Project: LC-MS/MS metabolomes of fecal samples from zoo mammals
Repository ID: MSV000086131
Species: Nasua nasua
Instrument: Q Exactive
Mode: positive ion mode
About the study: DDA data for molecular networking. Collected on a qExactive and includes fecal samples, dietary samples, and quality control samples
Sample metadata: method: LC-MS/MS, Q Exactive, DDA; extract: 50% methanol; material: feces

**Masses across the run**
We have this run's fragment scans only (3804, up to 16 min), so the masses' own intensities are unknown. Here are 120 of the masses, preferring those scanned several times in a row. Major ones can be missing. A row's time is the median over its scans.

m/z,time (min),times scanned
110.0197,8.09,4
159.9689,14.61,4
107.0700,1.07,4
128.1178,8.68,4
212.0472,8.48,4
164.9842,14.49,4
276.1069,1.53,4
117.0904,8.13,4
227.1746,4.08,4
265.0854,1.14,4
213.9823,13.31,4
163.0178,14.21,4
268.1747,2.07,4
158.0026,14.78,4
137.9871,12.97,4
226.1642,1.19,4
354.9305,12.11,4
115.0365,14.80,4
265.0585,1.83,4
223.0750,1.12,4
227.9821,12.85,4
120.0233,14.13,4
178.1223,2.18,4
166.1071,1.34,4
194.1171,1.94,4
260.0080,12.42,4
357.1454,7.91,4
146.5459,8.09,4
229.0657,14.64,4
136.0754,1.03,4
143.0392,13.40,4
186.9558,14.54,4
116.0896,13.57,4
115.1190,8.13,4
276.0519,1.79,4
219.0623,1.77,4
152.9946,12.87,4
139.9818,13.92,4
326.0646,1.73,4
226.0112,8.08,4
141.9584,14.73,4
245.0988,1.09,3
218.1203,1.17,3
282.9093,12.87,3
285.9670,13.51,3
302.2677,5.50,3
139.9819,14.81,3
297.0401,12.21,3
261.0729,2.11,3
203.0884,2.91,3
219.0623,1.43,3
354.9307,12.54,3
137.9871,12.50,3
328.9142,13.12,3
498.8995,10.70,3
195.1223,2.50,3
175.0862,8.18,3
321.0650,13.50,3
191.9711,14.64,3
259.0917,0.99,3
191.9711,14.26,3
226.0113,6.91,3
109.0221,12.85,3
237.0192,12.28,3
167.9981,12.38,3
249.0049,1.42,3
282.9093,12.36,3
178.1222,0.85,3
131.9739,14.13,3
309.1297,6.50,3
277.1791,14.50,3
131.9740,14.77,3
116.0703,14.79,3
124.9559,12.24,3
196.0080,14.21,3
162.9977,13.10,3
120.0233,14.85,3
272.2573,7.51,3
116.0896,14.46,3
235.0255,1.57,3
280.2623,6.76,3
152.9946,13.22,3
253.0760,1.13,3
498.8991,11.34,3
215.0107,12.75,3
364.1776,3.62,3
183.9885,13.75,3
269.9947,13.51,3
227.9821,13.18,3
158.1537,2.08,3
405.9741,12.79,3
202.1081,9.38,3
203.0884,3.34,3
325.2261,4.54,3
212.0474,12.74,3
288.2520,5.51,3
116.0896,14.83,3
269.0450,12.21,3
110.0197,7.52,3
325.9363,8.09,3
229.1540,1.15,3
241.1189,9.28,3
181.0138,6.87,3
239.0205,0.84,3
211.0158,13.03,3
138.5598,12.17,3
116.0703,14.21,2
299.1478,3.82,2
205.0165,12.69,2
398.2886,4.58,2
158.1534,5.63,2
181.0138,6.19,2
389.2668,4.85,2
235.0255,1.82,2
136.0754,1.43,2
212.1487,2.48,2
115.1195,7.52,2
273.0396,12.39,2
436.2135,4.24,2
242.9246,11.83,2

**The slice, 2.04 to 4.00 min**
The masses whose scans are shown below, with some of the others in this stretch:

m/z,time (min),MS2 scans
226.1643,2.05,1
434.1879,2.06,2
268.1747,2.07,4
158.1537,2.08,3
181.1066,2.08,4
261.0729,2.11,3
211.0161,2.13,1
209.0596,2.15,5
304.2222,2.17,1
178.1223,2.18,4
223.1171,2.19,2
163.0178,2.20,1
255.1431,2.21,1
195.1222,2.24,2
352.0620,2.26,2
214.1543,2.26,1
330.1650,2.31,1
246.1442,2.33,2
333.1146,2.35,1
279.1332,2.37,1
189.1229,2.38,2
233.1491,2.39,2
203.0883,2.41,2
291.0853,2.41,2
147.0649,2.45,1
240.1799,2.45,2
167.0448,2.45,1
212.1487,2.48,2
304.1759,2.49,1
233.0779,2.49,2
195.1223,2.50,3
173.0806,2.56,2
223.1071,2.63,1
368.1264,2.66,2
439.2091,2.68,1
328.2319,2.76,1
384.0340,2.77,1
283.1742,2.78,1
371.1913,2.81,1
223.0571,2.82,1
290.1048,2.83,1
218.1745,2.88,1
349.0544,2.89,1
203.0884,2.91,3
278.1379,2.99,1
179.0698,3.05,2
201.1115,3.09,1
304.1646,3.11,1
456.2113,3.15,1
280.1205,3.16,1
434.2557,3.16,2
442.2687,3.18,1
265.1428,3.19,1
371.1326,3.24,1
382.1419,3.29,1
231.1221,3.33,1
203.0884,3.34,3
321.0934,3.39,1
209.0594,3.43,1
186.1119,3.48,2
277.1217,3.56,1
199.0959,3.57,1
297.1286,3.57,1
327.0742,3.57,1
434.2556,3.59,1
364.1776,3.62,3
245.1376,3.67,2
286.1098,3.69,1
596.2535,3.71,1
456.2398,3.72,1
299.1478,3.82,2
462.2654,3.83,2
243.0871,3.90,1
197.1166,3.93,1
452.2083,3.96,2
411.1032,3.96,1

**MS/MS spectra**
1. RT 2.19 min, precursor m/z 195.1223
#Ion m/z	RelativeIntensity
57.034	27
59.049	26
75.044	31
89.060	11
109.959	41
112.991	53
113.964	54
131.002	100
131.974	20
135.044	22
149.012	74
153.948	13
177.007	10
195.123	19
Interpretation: Best ion formula, uncertain: C8H19O5+. Some main peaks are unassigned, so the spectrum may be mixed.

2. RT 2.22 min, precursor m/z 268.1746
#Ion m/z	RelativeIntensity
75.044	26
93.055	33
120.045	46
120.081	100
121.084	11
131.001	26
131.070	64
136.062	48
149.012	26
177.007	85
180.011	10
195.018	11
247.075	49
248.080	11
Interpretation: Best ion formula, uncertain: C11H26NO6+. The call may need more than this one scan.

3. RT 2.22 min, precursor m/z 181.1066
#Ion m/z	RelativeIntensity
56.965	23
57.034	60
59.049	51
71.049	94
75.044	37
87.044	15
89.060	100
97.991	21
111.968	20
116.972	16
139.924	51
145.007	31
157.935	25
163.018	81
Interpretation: Ion C7H17O5+, likely [M+H]+ of C7H16O5; structure open. A better scan would help confirm this.
Fragment ions: m/z 57.034 C3H5O+; m/z 59.049 C3H7O+; m/z 71.049 C4H7O+; m/z 75.044 C3H7O2+; m/z 87.044 C4H7O2+; m/z 89.060 C4H9O2+

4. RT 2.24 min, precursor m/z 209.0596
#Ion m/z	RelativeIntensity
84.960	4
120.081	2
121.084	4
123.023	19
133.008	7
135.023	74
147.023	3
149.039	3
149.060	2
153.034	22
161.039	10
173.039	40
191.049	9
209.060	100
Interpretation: Mass differences fit H2O to 191.049, 2 H2O to 173.039. Candidate ion formulas, none certain: C14H9O2+, score 0.86. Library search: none.

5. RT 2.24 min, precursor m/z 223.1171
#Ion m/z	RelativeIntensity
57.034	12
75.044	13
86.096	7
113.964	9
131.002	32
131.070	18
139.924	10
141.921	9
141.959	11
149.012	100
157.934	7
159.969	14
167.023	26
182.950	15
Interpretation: By mass alone: 131.070 C6H11O3+, 86.096 C5H12N+, 75.044 C3H7O2+, 57.034 C3H5O+. Formula: undetermined. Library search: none.

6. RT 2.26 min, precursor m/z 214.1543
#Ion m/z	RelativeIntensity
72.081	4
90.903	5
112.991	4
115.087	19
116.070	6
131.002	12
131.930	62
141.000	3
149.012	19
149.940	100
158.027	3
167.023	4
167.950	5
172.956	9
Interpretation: Best ion formula, uncertain: C10H20N3O2+. This ion alone may not settle the call. Some main peaks are unassigned, so the spectrum may be mixed.

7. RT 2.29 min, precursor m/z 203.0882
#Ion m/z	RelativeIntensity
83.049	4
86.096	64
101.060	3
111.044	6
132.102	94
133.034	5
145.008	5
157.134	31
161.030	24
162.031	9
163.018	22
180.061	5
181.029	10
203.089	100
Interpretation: Formula: undetermined. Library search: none.

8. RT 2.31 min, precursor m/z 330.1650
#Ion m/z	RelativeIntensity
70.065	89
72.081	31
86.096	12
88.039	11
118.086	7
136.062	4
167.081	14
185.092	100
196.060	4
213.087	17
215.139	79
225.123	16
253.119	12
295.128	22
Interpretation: Tentatively Asp-Pro-Val, CC(C)C(NC(=O)C1CCCN1C(=O)C(N)CC(=O)O)C(=O)O or a related isomer (C14H23N3O6, [M+H]+). Likely class: Carboxylic acids and derivatives.
Fragment ions: m/z 70.065 C4H8N+; m/z 72.081 C4H10N+; m/z 86.096 C5H12N+; m/z 88.039 C3H6NO2+; m/z 118.086 C5H12NO2+; m/z 167.081 C8H11N2O2+; m/z 185.092 C8H13N2O3+; m/z 213.087 C9H13N2O4+; m/z 215.139 C10H19N2O3+; m/z 225.123 C11H17N2O3+; m/z 253.119 C12H17N2O4+; m/z 295.128 C14H19N2O5+

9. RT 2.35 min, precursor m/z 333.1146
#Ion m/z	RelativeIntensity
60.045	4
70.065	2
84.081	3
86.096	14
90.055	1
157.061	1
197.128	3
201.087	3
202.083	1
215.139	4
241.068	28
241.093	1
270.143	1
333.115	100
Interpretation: By mass alone: 86.096 C5H12N+, 84.081 C5H10N+, 70.065 C4H8N+, 60.045 C2H6NO+. Formula: undetermined. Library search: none.

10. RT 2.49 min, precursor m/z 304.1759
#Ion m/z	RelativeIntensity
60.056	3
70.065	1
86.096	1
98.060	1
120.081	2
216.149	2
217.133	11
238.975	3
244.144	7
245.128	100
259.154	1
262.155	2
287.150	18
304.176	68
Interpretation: [M+H]+ of C15H21N5O2; probably N=C(N)NCCCC1NC(=O)C(Cc2ccccc2)NC1=O or a near isomer. Likely class: Carboxylic acids and derivatives.
Fragment ions: m/z 217.133 C13H17N2O+; m/z 244.144 C14H18N3O+; m/z 245.128 C14H17N2O2+; m/z 287.150 C15H19N4O2+; m/z 304.176 C15H22N5O2+ (precursor)

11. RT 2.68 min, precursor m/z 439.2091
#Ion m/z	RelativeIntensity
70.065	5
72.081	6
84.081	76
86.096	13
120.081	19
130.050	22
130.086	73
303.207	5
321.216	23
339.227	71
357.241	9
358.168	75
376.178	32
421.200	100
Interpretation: Mass differences fit H2O to 421.200. By mass alone: 130.086 C6H12NO2+, 130.050 C5H8NO3+, 120.081 C8H10N+, 86.096 C5H12N+, 84.081 C5H10N+, 72.081 C4H10N+, 70.065 C4H8N+. Candidate ion formulas, none certain: C21H32ClN4O4+, score 0.17. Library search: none.

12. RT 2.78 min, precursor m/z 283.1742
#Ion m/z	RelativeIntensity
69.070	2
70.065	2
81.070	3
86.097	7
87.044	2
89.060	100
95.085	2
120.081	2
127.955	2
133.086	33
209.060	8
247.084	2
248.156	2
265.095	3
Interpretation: Hexaethylene glycol, OCCOCCOCCOCCOCCOCCO; C12H26O7, [M+H]+. No standard was run. Likely class: Organooxygen compounds.
Candidates for C12H26O7 [M+H]+, with the chance of each: Hexaethylene glycol, OCCOCCOCCOCCOCCOCCO (0.91); other (0.09)
Fragment ions: m/z 89.060 C4H9O2+ from *CCOCCO; m/z 133.086 C6H13O3+ from *CCOCCOCCO

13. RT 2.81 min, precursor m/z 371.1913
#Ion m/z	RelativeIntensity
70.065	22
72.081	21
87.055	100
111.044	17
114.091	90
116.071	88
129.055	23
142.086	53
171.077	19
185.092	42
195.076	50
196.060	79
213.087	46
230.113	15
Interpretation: Ion C16H27N4O6+, likely [M+H]+ of C16H26N4O6; structure open.
Candidates for C16H26N4O6 [M+H]+, with the chance of each: CC(=O)NC(C(=O)NC(CC(N)=O)C(=O)N1CCCC1C(=O)O)C(C)C (in silico) (0.10); other (0.90)
Fragment ions: m/z 70.065 C4H8N+; m/z 72.081 C4H10N+; m/z 87.055 C3H7N2O+; m/z 111.044 C6H7O2+; m/z 114.091 C6H12NO+; m/z 116.071 C5H10NO2+; m/z 129.055 C6H9O3+; m/z 142.086 C7H12NO2+; m/z 171.077 C7H11N2O3+; m/z 185.092 C8H13N2O3+; m/z 195.076 C9H11N2O3+; m/z 196.060 C9H10NO4+; m/z 213.087 C9H13N2O4+; m/z 230.113 C9H16N3O4+

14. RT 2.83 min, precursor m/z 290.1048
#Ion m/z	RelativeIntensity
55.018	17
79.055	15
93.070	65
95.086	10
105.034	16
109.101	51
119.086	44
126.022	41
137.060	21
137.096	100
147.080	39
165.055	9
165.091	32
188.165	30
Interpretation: Best ion formula, uncertain: C12H20NO5S+.
Fragment ions: m/z 55.018 C3H3O+; m/z 79.055 C6H7+; m/z 93.070 C7H9+; m/z 95.086 C7H11+; m/z 105.034 C7H5O+; m/z 109.101 C8H13+; m/z 119.086 C9H11+; m/z 126.022 C2H8NO3S+; m/z 137.060 C8H9O2+; m/z 137.096 C9H13O+; m/z 147.080 C10H11O+; m/z 165.055 C9H9O3+; m/z 165.091 C10H13O2+

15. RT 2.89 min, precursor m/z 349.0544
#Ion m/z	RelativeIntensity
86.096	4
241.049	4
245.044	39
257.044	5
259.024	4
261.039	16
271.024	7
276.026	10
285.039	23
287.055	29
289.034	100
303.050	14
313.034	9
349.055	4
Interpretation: Ion formula C16H13O9+; adduct and structure open.
Fragment ions: m/z 241.049 C14H9O4+; m/z 245.044 C13H9O5+; m/z 257.044 C14H9O5+; m/z 259.024 C13H7O6+; m/z 261.039 C13H9O6+; m/z 276.026 C13H8O7+•; m/z 285.039 C15H9O6+; m/z 287.055 C15H11O6+; m/z 289.034 C14H9O7+; m/z 303.050 C15H11O7+; m/z 313.034 C16H9O7+; m/z 349.055 C16H13O9+ (precursor)

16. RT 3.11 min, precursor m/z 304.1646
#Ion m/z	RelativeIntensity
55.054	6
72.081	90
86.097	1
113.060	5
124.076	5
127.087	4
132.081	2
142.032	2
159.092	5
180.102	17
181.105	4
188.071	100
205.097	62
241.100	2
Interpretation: C16H21N3O3, seen as [M+H]+. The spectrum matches Val-trp, CC(C)C(N)C(=O)NC(Cc1c[nH]c2ccccc12)C(=O)O (MSI level 2).
Fragment ions: m/z 55.054 C4H7+; m/z 72.081 C4H10N+ valine immonium; m/z 86.097 C5H12N+; m/z 127.087 C6H11N2O+; m/z 132.081 C9H10N+ from *Cc1c[nH]c2ccccc12; m/z 159.092 C10H11N2+ tryptophan immonium; m/z 180.102 C10H14NO2+; m/z 188.071 C11H10NO2+ from *C(Cc1c[nH]c2ccccc12)C(=O)O; m/z 205.097 C11H13N2O2+ from *NC(Cc1c[nH]c2ccccc12)C(=O)O

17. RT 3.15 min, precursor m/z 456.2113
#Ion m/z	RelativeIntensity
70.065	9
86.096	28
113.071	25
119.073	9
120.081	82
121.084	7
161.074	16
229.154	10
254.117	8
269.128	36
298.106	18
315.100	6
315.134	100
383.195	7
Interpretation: Best ion formula, uncertain: C24H30N3O6+.
Candidates for C24H29N3O6 [M+H]+, with the chance of each: Renieramide, CC(C)CC1NC(=O)C(N)Cc2ccc(O)c(c2)Oc2ccc(cc2)CC(C(=O)O)NC1=O (0.28); other (0.72)
Fragment ions: m/z 70.065 C4H8N+; m/z 86.096 C5H12N+; m/z 113.071 C5H9N2O+; m/z 120.081 C8H10N+; m/z 229.154 C11H21N2O3+; m/z 254.117 C16H16NO2+; m/z 269.128 C16H17N2O2+; m/z 298.106 C17H16NO4+; m/z 315.134 C17H19N2O4+; m/z 383.195 C22H27N2O4+

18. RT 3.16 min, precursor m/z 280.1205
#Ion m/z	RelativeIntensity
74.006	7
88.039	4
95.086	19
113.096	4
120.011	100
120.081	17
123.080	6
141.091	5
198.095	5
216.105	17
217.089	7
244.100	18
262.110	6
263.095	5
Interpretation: Ion C11H22NO5S+, likely [M+H]+ of C11H21NO5S; structure open. Likely class: Carboxylic acids and derivatives.
Candidates for C11H21NO5S [M+H]+, with the chance of each: CCCCCC(O)C(SCC(N)C(=O)O)C(=O)O (in silico) (0.15); other (0.85)
Fragment ions: m/z 74.006 C2H4NS+; m/z 88.039 C3H6NO2+; m/z 95.086 C7H11+; m/z 120.011 C3H6NO2S+; m/z 120.081 C8H10N+; m/z 123.080 C8H11O+; m/z 141.091 C8H13O2+; m/z 198.095 C10H16NOS+; m/z 216.105 C10H18NO2S+; m/z 217.089 C10H17O3S+; m/z 244.100 C11H18NO3S+; m/z 262.110 C11H20NO4S+; m/z 263.095 C11H19O5S+

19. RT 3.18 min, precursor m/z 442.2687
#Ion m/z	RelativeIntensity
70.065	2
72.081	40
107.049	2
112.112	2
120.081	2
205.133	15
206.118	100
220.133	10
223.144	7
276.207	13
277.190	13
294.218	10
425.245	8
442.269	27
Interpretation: Ion C25H36N3O4+, likely [M+H]+ of C25H35N3O4; structure open. Likely class: Phenols.
Candidates for C25H35N3O4 [M+H]+, with the chance of each: NCCCCN(CCCNC(=O)CCc1ccc(O)cc1)C(=O)CCc1ccc(O)cc1 (in silico) (0.17); O=C(CCc1ccc(O)cc1)NCCCCNCCCNC(=O)CCc1ccc(O)cc1 (in silico) (0.03); other (0.80)
Fragment ions: m/z 72.081 C4H10N+; m/z 205.133 C12H17N2O+; m/z 206.118 C12H16NO2+; m/z 220.133 C13H18NO2+; m/z 223.144 C12H19N2O2+; m/z 276.207 C16H26N3O+; m/z 277.190 C16H25N2O2+; m/z 294.218 C16H28N3O2+; m/z 425.245 C25H33N2O4+; m/z 442.269 C25H36N3O4+ (precursor)

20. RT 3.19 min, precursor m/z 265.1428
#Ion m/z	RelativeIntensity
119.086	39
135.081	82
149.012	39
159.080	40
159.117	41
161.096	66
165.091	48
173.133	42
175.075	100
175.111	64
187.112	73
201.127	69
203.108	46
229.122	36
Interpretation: Ion formula C15H21O4+; adduct and structure open.
Fragment ions: m/z 119.086 C9H11+; m/z 135.081 C9H11O+; m/z 159.080 C11H11O+; m/z 159.117 C12H15+; m/z 161.096 C11H13O+; m/z 165.091 C10H13O2+; m/z 173.133 C13H17+; m/z 175.075 C11H11O2+; m/z 175.111 C12H15O+; m/z 187.112 C13H15O+; m/z 201.127 C14H17O+; m/z 229.122 C15H17O2+

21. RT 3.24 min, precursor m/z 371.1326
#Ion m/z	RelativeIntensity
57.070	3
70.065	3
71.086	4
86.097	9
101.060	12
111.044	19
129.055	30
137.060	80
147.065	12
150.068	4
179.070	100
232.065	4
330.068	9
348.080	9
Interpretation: Ion C17H23O9+, likely [M+H]+ of C17H22O9; structure open. Likely class: Organooxygen compounds.
Fragment ions: m/z 71.086 C5H11+; m/z 101.060 C5H9O2+; m/z 111.044 C6H7O2+; m/z 129.055 C6H9O3+; m/z 137.060 C8H9O2+; m/z 147.065 C6H11O4+; m/z 179.070 C10H11O3+

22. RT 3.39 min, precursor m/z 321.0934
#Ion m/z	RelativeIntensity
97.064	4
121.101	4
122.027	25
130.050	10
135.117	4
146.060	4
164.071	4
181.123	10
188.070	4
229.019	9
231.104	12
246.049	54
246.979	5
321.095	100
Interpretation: By mass alone: 135.117 C10H15+, 130.050 C5H8NO3+, 121.101 C9H13+, 97.064 C6H9O+. Formula: undetermined. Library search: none.

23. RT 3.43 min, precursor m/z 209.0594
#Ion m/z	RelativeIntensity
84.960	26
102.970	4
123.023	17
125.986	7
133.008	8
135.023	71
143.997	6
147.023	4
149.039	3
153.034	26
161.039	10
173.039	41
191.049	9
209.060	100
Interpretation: Level 4: C14H9O2+.

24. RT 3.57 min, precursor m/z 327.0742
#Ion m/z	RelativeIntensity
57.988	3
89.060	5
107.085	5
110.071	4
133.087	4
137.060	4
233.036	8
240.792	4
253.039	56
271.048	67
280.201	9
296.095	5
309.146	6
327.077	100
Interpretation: By mass alone: 137.060 C8H9O2+, 110.071 C5H8N3+, 107.085 C8H11+, 89.060 C4H9O2+. Formula: undetermined. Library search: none.

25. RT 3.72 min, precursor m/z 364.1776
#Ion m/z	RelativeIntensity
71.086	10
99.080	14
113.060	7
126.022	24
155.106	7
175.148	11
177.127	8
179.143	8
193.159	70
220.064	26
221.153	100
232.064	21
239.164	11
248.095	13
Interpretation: Ion C16H30NO6S+, likely [M+H]+ of C16H29NO6S; structure open. Likely class: Fatty Acyls.
Candidates for C16H29NO6S [M+H]+, with the chance of each: CCCCCC(=O)CCC(=O)CCCCC(=O)NCCS(=O)(=O)O (in silico) (0.15); CCCCCC(=O)CCCC(=O)CCCC(=O)NCCS(=O)(=O)O (in silico) (0.03); other (0.82)
Fragment ions: m/z 71.086 C5H11+; m/z 99.080 C6H11O+; m/z 113.060 C6H9O2+; m/z 126.022 C2H8NO3S+; m/z 155.106 C9H15O2+; m/z 175.148 C13H19+; m/z 177.127 C12H17O+; m/z 179.143 C12H19O+; m/z 193.159 C13H21O+; m/z 220.064 C8H14NO4S+; m/z 221.153 C14H21O2+; m/z 232.064 C9H14NO4S+; m/z 239.164 C14H23O3+; m/z 248.095 C10H18NO4S+

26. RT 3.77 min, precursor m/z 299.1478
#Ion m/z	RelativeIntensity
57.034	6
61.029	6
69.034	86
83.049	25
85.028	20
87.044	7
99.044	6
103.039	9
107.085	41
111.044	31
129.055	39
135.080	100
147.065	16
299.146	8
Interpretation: Ion C15H23O6+, likely [M+H]+ of C15H22O6; structure open.
Candidates for C15H22O6 [M+H]+, with the chance of each: Cc1ccc(C2OCC(O)C(C(O)C(O)CO)O2)cc1C (0.14); Cc1ccc(C2OC(CO)C(O)C(C(O)CO)O2)cc1C (0.11); Cc1ccc(C2OCC(O)C(C(O)C(O)CO)O2)c(C)c1 (0.05); other (0.70)
Fragment ions: m/z 57.034 C3H5O+; m/z 61.029 C2H5O2+; m/z 69.034 C4H5O+; m/z 83.049 C5H7O+; m/z 85.028 C4H5O2+; m/z 87.044 C4H7O2+; m/z 99.044 C5H7O2+; m/z 103.039 C4H7O3+; m/z 107.085 C8H11+; m/z 111.044 C6H7O2+; m/z 129.055 C6H9O3+; m/z 135.080 C9H11O+; m/z 147.065 C6H11O4+; m/z 299.146 C15H23O6+ (precursor)

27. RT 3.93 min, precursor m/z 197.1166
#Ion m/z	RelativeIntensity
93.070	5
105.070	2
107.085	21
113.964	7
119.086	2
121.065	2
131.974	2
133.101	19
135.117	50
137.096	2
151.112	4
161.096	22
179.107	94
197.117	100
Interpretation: [M+H]+ of Loliolide (C11H16O3); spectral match. CC1(C)CC(O)CC2(C)OC(=O)C=C12.
Fragment ions: m/z 93.070 C7H9+; m/z 105.070 C8H9+; m/z 107.085 C8H11+; m/z 119.086 C9H11+; m/z 121.065 C8H9O+; m/z 133.101 C10H13+; m/z 135.117 C10H15+; m/z 137.096 C9H13O+; m/z 151.112 C10H15O+; m/z 161.096 C11H13O+; m/z 179.107 C11H15O2+; m/z 197.117 C11H17O3+ (precursor)

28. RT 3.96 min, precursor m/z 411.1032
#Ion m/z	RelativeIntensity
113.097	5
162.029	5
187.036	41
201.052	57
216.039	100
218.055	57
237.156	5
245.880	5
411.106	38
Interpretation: Ion C20H20NaO8+, likely [M+Na]+ of C20H20O8; structure open.
Candidates for C20H20O8 [M+Na]+, with the chance of each: COc1cc(C(=O)C(CO)Oc2ccc(C=CC(=O)O)cc2OC)ccc1O (in silico) (0.13); COC1=C(O)C=CC(C=CC(=O)O)(Oc2ccc(C=CC(=O)O)cc2OC)C1 (0.04); other (0.83)
Fragment ions: m/z 187.036 C9H8NaO3+; m/z 201.052 C10H10NaO3+; m/z 216.039 C10H9NaO4+•; m/z 218.055 C10H11NaO4+•; m/z 411.106 C20H20NaO8+ (precursor)

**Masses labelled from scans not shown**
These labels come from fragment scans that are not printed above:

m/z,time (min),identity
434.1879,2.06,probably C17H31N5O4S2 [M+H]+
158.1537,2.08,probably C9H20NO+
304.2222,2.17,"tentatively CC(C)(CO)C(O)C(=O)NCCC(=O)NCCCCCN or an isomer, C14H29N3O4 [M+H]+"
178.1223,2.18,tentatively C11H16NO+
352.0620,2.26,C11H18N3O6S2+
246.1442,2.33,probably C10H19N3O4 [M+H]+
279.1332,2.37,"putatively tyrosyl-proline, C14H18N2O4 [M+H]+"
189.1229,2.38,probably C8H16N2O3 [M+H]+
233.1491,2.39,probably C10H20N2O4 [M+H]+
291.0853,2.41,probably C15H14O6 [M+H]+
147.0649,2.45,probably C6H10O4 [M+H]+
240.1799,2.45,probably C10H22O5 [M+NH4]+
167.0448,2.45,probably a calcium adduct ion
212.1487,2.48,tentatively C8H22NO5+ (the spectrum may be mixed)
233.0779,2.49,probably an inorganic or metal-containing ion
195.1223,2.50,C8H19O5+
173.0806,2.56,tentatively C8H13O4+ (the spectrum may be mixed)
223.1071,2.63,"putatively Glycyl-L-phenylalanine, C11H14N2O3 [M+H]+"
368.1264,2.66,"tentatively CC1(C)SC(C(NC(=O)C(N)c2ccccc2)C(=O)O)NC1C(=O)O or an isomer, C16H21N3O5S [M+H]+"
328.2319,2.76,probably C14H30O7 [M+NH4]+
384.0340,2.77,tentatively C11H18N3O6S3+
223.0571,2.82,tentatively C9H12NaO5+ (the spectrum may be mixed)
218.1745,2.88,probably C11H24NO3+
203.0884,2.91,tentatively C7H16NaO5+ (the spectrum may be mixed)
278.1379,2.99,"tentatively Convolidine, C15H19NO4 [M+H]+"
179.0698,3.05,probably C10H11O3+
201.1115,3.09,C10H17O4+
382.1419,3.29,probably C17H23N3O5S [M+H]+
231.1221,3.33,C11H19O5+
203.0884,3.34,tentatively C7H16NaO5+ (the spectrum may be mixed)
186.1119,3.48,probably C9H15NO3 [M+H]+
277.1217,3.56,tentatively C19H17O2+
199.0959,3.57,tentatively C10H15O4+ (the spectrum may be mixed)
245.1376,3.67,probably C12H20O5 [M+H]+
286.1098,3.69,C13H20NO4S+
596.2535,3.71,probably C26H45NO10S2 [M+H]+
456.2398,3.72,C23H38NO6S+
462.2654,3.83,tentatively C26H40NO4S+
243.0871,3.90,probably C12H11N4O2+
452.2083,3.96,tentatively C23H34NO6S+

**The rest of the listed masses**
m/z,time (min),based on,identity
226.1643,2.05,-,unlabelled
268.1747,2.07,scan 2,tentatively C11H26NO6+
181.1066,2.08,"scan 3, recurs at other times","probably C7H16O5 [M+H]+ (perhaps background, or a peak's tail)"
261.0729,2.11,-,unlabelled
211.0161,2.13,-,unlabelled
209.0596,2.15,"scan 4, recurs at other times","unlabelled (perhaps background, or a peak's tail)"
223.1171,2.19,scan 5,unlabelled
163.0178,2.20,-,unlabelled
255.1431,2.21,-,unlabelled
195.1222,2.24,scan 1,tentatively C8H19O5+ (the spectrum may be mixed)
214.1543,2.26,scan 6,tentatively C10H20N3O2+ (the spectrum may be mixed)
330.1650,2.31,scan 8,"tentatively Asp-Pro-Val or an isomer, C14H23N3O6 [M+H]+"
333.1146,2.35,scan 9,unlabelled
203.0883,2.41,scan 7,unlabelled
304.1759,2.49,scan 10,"likely N=C(N)NCCCC1NC(=O)C(Cc2ccccc2)NC1=O or an isomer, C15H21N5O2 [M+H]+"
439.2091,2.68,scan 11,unlabelled
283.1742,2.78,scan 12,"Hexaethylene glycol, C12H26O7 [M+H]+, usually a lab contaminant"
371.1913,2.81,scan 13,probably C16H26N4O6 [M+H]+
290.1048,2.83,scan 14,tentatively C12H20NO5S+
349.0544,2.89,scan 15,C16H13O9+
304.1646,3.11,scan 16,"putatively Val-trp, C16H21N3O3 [M+H]+"
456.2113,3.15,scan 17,tentatively C24H30N3O6+
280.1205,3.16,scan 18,probably C11H21NO5S [M+H]+
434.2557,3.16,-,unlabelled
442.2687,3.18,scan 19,probably C25H35N3O4 [M+H]+
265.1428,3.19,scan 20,C15H21O4+
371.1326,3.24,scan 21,probably C17H22O9 [M+H]+
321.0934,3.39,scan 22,unlabelled
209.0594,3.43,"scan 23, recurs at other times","C14H9O2+ (perhaps background, or a peak's tail)"
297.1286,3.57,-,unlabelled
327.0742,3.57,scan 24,unlabelled
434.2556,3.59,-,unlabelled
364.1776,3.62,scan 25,probably C16H29NO6S [M+H]+
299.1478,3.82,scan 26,probably C15H22O6 [M+H]+
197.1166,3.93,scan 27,"putatively Loliolide, C11H16O3 [M+H]+"
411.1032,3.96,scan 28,probably C20H20O8 [M+Na]+